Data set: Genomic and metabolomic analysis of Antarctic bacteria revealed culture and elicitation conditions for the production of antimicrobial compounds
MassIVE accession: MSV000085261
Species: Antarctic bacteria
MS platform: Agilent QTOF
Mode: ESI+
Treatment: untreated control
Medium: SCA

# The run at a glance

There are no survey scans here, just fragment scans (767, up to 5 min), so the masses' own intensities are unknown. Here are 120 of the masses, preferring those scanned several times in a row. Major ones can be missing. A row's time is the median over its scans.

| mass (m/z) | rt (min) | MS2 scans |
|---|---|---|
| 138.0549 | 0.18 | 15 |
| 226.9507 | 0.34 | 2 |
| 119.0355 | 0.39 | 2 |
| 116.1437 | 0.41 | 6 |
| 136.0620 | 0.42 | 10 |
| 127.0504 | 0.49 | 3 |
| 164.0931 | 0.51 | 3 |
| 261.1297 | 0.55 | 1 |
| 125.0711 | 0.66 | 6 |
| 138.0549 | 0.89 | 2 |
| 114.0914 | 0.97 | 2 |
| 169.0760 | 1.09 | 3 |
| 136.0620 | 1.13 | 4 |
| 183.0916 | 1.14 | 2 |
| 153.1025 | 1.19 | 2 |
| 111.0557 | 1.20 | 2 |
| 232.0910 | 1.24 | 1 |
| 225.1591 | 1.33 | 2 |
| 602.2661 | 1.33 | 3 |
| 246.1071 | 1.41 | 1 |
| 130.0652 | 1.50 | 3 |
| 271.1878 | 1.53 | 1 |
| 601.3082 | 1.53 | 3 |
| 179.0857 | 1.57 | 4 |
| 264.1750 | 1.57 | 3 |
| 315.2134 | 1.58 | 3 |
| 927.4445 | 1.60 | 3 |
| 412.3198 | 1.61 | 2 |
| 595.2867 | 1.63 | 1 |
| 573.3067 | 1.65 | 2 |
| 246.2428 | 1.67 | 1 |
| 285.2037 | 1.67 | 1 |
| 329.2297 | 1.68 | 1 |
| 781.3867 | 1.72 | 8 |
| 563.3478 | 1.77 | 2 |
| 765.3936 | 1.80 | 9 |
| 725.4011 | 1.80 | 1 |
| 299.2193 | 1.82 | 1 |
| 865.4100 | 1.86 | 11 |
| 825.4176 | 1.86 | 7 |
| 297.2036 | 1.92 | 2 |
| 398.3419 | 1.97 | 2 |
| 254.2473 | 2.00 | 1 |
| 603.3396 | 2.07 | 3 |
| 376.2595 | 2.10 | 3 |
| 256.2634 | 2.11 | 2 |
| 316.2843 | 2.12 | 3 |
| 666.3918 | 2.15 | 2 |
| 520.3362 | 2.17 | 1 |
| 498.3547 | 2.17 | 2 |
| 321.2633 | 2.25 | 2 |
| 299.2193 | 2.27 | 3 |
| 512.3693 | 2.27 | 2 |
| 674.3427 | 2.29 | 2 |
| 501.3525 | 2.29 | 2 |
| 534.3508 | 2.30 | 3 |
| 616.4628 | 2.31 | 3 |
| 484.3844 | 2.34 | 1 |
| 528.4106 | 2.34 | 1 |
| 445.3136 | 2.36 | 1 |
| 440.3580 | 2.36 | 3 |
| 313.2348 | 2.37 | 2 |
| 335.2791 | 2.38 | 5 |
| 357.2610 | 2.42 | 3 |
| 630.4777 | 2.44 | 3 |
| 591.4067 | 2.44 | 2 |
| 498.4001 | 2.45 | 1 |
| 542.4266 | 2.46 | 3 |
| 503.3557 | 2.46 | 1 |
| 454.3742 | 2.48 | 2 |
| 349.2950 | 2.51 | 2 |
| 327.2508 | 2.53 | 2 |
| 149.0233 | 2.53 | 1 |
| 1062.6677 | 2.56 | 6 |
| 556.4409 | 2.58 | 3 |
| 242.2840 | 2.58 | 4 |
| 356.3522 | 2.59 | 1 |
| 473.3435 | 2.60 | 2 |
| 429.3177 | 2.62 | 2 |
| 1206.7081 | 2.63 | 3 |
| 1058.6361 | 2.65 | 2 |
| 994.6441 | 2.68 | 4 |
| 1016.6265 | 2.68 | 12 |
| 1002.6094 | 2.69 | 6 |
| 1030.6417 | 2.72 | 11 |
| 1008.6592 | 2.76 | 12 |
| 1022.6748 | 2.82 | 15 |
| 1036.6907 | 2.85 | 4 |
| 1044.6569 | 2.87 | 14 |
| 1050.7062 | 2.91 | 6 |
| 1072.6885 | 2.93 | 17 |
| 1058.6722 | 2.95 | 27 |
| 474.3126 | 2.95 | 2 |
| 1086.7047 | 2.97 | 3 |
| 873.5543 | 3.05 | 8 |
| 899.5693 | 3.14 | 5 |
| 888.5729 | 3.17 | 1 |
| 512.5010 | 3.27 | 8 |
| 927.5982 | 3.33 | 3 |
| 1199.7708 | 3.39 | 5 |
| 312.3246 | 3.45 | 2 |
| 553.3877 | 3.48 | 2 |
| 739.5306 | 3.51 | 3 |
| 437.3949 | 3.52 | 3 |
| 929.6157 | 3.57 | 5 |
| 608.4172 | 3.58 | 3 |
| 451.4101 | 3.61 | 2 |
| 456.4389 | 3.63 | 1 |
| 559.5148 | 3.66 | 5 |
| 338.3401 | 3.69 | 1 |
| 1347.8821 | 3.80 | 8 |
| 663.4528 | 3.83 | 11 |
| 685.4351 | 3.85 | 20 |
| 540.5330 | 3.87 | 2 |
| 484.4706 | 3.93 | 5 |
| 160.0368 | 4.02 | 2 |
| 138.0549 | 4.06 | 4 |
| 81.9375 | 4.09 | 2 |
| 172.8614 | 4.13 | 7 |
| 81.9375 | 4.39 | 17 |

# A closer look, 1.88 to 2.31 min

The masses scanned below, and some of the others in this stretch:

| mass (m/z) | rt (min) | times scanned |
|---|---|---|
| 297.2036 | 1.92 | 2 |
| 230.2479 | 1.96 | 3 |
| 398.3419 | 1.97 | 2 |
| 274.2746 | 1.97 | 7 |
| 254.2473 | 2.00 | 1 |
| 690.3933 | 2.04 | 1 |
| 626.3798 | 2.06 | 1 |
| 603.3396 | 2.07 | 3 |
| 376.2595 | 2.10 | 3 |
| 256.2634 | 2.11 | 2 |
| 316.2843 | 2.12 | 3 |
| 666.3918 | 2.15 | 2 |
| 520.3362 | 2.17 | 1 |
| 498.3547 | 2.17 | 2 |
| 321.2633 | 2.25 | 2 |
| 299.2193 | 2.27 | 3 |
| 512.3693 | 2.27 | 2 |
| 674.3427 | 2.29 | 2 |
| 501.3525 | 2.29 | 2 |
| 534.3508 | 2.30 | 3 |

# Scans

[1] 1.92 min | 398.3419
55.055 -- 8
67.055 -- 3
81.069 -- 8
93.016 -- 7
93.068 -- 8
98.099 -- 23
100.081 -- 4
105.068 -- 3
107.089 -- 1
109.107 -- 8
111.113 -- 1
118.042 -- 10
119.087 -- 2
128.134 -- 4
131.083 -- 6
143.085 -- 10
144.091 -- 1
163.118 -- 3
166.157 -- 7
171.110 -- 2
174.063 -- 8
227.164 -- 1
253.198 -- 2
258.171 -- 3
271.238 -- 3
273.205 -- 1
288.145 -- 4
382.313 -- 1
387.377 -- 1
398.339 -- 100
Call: Best ion formula, uncertain: C27H44NO+.

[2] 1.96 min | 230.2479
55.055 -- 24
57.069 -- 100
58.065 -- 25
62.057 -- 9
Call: Likely formula C14H31NO ([M+H]+, ion C14H32NO+). (p = 0.88).
Peak assignments: 58.065 C3H8N+ | 57.069 C4H9+ | 55.055 C4H7+

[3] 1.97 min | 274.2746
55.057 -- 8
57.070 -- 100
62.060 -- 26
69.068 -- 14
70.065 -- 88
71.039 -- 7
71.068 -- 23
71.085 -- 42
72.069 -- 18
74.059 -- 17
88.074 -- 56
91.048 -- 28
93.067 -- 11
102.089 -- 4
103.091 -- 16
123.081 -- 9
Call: Ion formula C16H36NO2+; adduct and structure open. (p = 0.99).
Peak assignments: 88.074 C4H10NO+ | 74.059 C3H8NO+ | 71.085 C5H11+ | 70.065 C4H8N+ | 69.068 C5H9+ | 62.060 C2H8NO+ | 57.070 C4H9+
Structure candidates, most likely first: Lauryldiethanolamine, CCCCCCCCCCCCN(CCO)CCO as [M+H]+ (0.32) | 2-[2-ethyldecyl(2-hydroxyethyl)amino]ethanol, CCCCCCCCC(CC)CN(CCO)CCO as [M+H]+ (0.05) | Palmitic acid, CCCCCCCCCCCCCCCC(=O)O as [M+NH4]+ (0.04) | other (0.59)

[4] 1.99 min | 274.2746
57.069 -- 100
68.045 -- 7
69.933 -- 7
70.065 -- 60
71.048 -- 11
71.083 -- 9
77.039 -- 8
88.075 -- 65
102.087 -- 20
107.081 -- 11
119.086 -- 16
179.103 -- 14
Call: Ion formula C16H36NO2+; adduct and structure open. (p = 0.99).
Peak assignments: 88.075 C4H10NO+ | 71.048 C4H7O+ | 70.065 C4H8N+ | 57.069 C4H9+
Structure candidates, most likely first: Lauryldiethanolamine, CCCCCCCCCCCCN(CCO)CCO as [M+H]+ (0.32) | 2-[2-ethyldecyl(2-hydroxyethyl)amino]ethanol, CCCCCCCCC(CC)CN(CCO)CCO as [M+H]+ (0.05) | Palmitic acid, CCCCCCCCCCCCCCCC(=O)O as [M+NH4]+ (0.04) | other (0.59)

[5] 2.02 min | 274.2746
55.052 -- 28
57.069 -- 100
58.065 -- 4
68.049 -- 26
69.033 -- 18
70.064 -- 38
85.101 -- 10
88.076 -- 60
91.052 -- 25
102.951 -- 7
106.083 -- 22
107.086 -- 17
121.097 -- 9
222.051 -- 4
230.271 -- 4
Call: Ion formula C16H36NO2+; adduct and structure open. (p = 1.00).
Peak assignments: 107.086 C8H11+ | 85.101 C6H13+ | 69.033 C4H5O+ | 57.069 C4H9+

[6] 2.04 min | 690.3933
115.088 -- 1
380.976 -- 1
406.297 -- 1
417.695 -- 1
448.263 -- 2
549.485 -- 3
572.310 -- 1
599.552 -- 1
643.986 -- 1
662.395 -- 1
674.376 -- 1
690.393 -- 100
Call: Mass differences fit CO to 662.395. By mass alone: 115.088 C5H11N2O+. Formula: undetermined. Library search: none.

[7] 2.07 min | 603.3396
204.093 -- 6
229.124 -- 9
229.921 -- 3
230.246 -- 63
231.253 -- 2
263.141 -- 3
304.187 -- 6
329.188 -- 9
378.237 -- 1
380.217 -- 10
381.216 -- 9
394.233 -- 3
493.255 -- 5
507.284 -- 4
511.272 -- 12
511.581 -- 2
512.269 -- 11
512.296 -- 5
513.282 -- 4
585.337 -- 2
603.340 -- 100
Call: Formula C30H53BrF2N4O ([M+H]+), rings plus double bonds: 5. No structure assigned.
Peak assignments: 603.340 C30H54BrF2N4O+ precursor | 513.282 C27H47BrFN2O+ | 512.269 C28H45BrF2N+ | 507.284 C24H46BrF2N4+ | 304.187 C19H24F2N+ | 230.246 C14H32NO+ | 229.124 C10H15F2N4+

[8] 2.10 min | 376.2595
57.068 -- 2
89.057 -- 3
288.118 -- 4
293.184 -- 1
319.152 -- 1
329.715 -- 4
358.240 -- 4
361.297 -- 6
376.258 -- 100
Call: Best ion formula, uncertain: C21H34N3O3+. A better scan would help confirm this.

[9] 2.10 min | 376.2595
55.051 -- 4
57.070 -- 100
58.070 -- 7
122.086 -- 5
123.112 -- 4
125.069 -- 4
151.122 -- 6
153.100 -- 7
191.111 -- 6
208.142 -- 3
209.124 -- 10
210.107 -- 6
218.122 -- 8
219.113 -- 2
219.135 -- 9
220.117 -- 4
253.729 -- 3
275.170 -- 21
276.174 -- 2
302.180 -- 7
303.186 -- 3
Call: [M+H]+ of C21H33N3O3; best candidate, uncertain: CC(C)(C)C(=O)Nc1cc(NC(=O)C(C)(C)C)cc(NC(=O)C(C)(C)C)c1. A better scan would help confirm this. (p = 0.60).
Peak assignments: 151.122 C9H15N2+ | 57.070 C4H9+
Structure candidates for C21H33N3O3 [M+H]+, most likely first: CC(C)(C)C(=O)Nc1cc(NC(=O)C(C)(C)C)cc(NC(=O)C(C)(C)C)c1 (0.60) | other (0.40)

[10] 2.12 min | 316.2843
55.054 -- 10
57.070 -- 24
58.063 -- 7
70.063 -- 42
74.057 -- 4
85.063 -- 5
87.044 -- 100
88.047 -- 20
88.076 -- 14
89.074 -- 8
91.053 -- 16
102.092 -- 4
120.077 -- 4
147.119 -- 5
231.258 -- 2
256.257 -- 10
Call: Best ion formula, uncertain: C18H38NO3+. A better scan would help confirm this. (p = 0.74).
Peak assignments: 91.053 C7H7+ | 88.076 C4H10NO+ | 87.044 C4H7O2+ | 85.063 C5H9O+ | 57.070 C4H9+ | 55.054 C4H7+
Structure candidates for C18H34O3 [M+NH4]+, most likely first: FA 18:1+1O, CCCCCCCCC1OC1CCCCCCCC(=O)O (0.24) | other (0.76)

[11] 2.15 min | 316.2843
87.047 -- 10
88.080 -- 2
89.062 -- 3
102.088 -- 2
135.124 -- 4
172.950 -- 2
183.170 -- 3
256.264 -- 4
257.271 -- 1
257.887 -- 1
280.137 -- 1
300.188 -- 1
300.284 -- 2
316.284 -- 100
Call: Ion formula C18H38NO3+; adduct and structure open. A better scan would help confirm this.

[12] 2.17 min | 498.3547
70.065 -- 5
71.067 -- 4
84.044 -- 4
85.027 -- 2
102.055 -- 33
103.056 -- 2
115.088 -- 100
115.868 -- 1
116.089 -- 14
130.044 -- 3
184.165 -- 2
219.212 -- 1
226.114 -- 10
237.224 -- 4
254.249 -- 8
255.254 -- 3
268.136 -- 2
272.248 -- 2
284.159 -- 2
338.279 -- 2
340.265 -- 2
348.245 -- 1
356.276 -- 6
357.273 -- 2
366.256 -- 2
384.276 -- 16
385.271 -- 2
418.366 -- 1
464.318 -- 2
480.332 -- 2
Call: Likely formula C26H47N3O6 ([M+H]+, ion C26H48N3O6+). (p = 0.81).
Peak assignments: 356.276 C20H38NO4+ | 254.249 C16H32NO+ | 115.088 C5H11N2O+ | 102.055 C4H8NO2+ | 84.044 C4H6NO+ | 70.065 C4H8N+
Structure candidates for C26H47N3O6 [M+H]+, most likely first: CCCCCCCCCCCCCC(O)CC(=O)NC(CCC(=O)O)C(=O)N1CCCC1C(N)=O (in silico) (0.20) | other (0.80)

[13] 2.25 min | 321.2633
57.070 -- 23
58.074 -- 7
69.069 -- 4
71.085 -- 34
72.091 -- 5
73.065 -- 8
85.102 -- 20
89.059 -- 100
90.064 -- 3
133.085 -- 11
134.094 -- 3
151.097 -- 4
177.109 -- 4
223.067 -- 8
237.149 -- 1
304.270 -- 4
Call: Likely formula C17H36O5 ([M+H]+, ion C17H37O5+). (p = 0.96).
Peak assignments: 151.097 C6H15O4+ | 85.102 C6H13+ | 73.065 C4H9O+ | 71.085 C5H11+ | 69.069 C5H9+ | 57.070 C4H9+

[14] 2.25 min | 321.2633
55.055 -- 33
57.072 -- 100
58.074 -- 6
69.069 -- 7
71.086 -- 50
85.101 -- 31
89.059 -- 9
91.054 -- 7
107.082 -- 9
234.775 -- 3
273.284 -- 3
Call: Likely formula C17H36O5 ([M+H]+, ion C17H37O5+). (p = 0.93). Class: Organooxygen compounds.
Peak assignments: 91.054 C7H7+ | 85.101 C6H13+ | 71.086 C5H11+ | 69.069 C5H9+ | 55.055 C4H7+
Structure candidates for C17H36O5 [M+H]+, most likely first: 2-[2-[2-(2-nonoxyethoxy)ethoxy]ethoxy]ethanol, CCCCCCCCCOCCOCCOCCOCCO (0.36) | 2-[2-[2-[2-(6-methyloctoxy)ethoxy]ethoxy]ethoxy]ethanol, CCC(C)CCCCCOCCOCCOCCOCCO (0.13) | other (0.51)

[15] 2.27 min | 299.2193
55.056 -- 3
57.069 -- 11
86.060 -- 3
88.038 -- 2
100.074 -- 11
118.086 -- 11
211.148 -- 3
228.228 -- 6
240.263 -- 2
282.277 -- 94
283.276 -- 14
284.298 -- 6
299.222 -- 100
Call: By mass alone: 57.069 C4H9+. Formula: undetermined. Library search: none.

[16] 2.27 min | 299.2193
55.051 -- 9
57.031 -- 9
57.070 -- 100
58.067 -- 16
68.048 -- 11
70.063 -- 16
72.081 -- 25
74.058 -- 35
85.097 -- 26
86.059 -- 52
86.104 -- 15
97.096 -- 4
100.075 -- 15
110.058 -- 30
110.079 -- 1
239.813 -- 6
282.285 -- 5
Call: By mass alone: 86.059 C4H8NO+, 72.081 C4H10N+, 70.063 C4H8N+, 57.070 C4H9+. Commonly read as 70.063 (proline immonium), though other structures fit. Formula candidates: C18H27N4+ 0.11. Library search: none.

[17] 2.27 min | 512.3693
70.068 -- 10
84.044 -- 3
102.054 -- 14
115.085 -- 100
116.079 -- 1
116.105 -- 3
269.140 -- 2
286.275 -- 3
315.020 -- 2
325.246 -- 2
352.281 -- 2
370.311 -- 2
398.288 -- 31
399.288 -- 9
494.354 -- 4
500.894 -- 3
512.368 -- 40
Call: Likely formula C27H49N3O6 ([M+H]+, ion C27H50N3O6+). A better scan would help confirm this. (p = 0.90).
Peak assignments: 512.368 C27H50N3O6+ precursor | 398.288 C22H40NO5+ | 115.085 C5H11N2O+ | 102.054 C4H8NO2+
Structure candidates for C27H49N3O6 [M+H]+, most likely first: CCCCCCC=CCCCCCCCCC(=O)NC(CCC(=O)O)C(=O)NC(CCCN)C(=O)O (in silico) (0.16) | other (0.84)

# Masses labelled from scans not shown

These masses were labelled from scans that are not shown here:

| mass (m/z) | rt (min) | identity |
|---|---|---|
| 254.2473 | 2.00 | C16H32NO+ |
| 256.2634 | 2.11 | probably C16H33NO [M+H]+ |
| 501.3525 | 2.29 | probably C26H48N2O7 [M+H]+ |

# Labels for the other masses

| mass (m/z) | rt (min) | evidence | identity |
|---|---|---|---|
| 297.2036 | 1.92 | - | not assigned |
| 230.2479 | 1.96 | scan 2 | probably C14H31NO [M+H]+ |
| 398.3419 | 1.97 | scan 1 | tentatively C27H44NO+ |
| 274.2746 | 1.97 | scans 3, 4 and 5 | C16H36NO2+ |
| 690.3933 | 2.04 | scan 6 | not assigned |
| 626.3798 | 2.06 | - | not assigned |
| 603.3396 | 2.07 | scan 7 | probably C30H53BrF2N4O [M+H]+ |
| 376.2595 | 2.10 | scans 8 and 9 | tentatively CC(C)(C)C(=O)Nc1cc(NC(=O)C(C)(C)C)cc(NC(=O)C(C)(C)C)c1, C21H33N3O3 [M+H]+, usually a lab contaminant |
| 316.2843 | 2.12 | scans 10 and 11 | tentatively C18H38NO3+ |
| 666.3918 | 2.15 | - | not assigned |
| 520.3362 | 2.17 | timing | probably [M+Na]+ of the molecule that gives 498.3547 (C26H47N3O6) |
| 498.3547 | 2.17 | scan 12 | probably C26H47N3O6 [M+H]+ |
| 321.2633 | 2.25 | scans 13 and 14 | probably C17H36O5 [M+H]+ |
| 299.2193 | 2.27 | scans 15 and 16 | not assigned |
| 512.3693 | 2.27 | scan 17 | probably C27H49N3O6 [M+H]+ |
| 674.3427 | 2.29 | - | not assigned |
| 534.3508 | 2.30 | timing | probably [M+Na]+ of the molecule that gives 512.3693 (C27H49N3O6) |

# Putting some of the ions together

- At 2.17 min, 2 masses probably come from one molecule, C26H47N3O6: 498.3547 [M+H]+ and 520.3362 [M+Na]+.
- At 2.27 min, 2 masses probably come from one molecule, C27H49N3O6: 512.3693 [M+H]+ and 534.3508 [M+Na]+.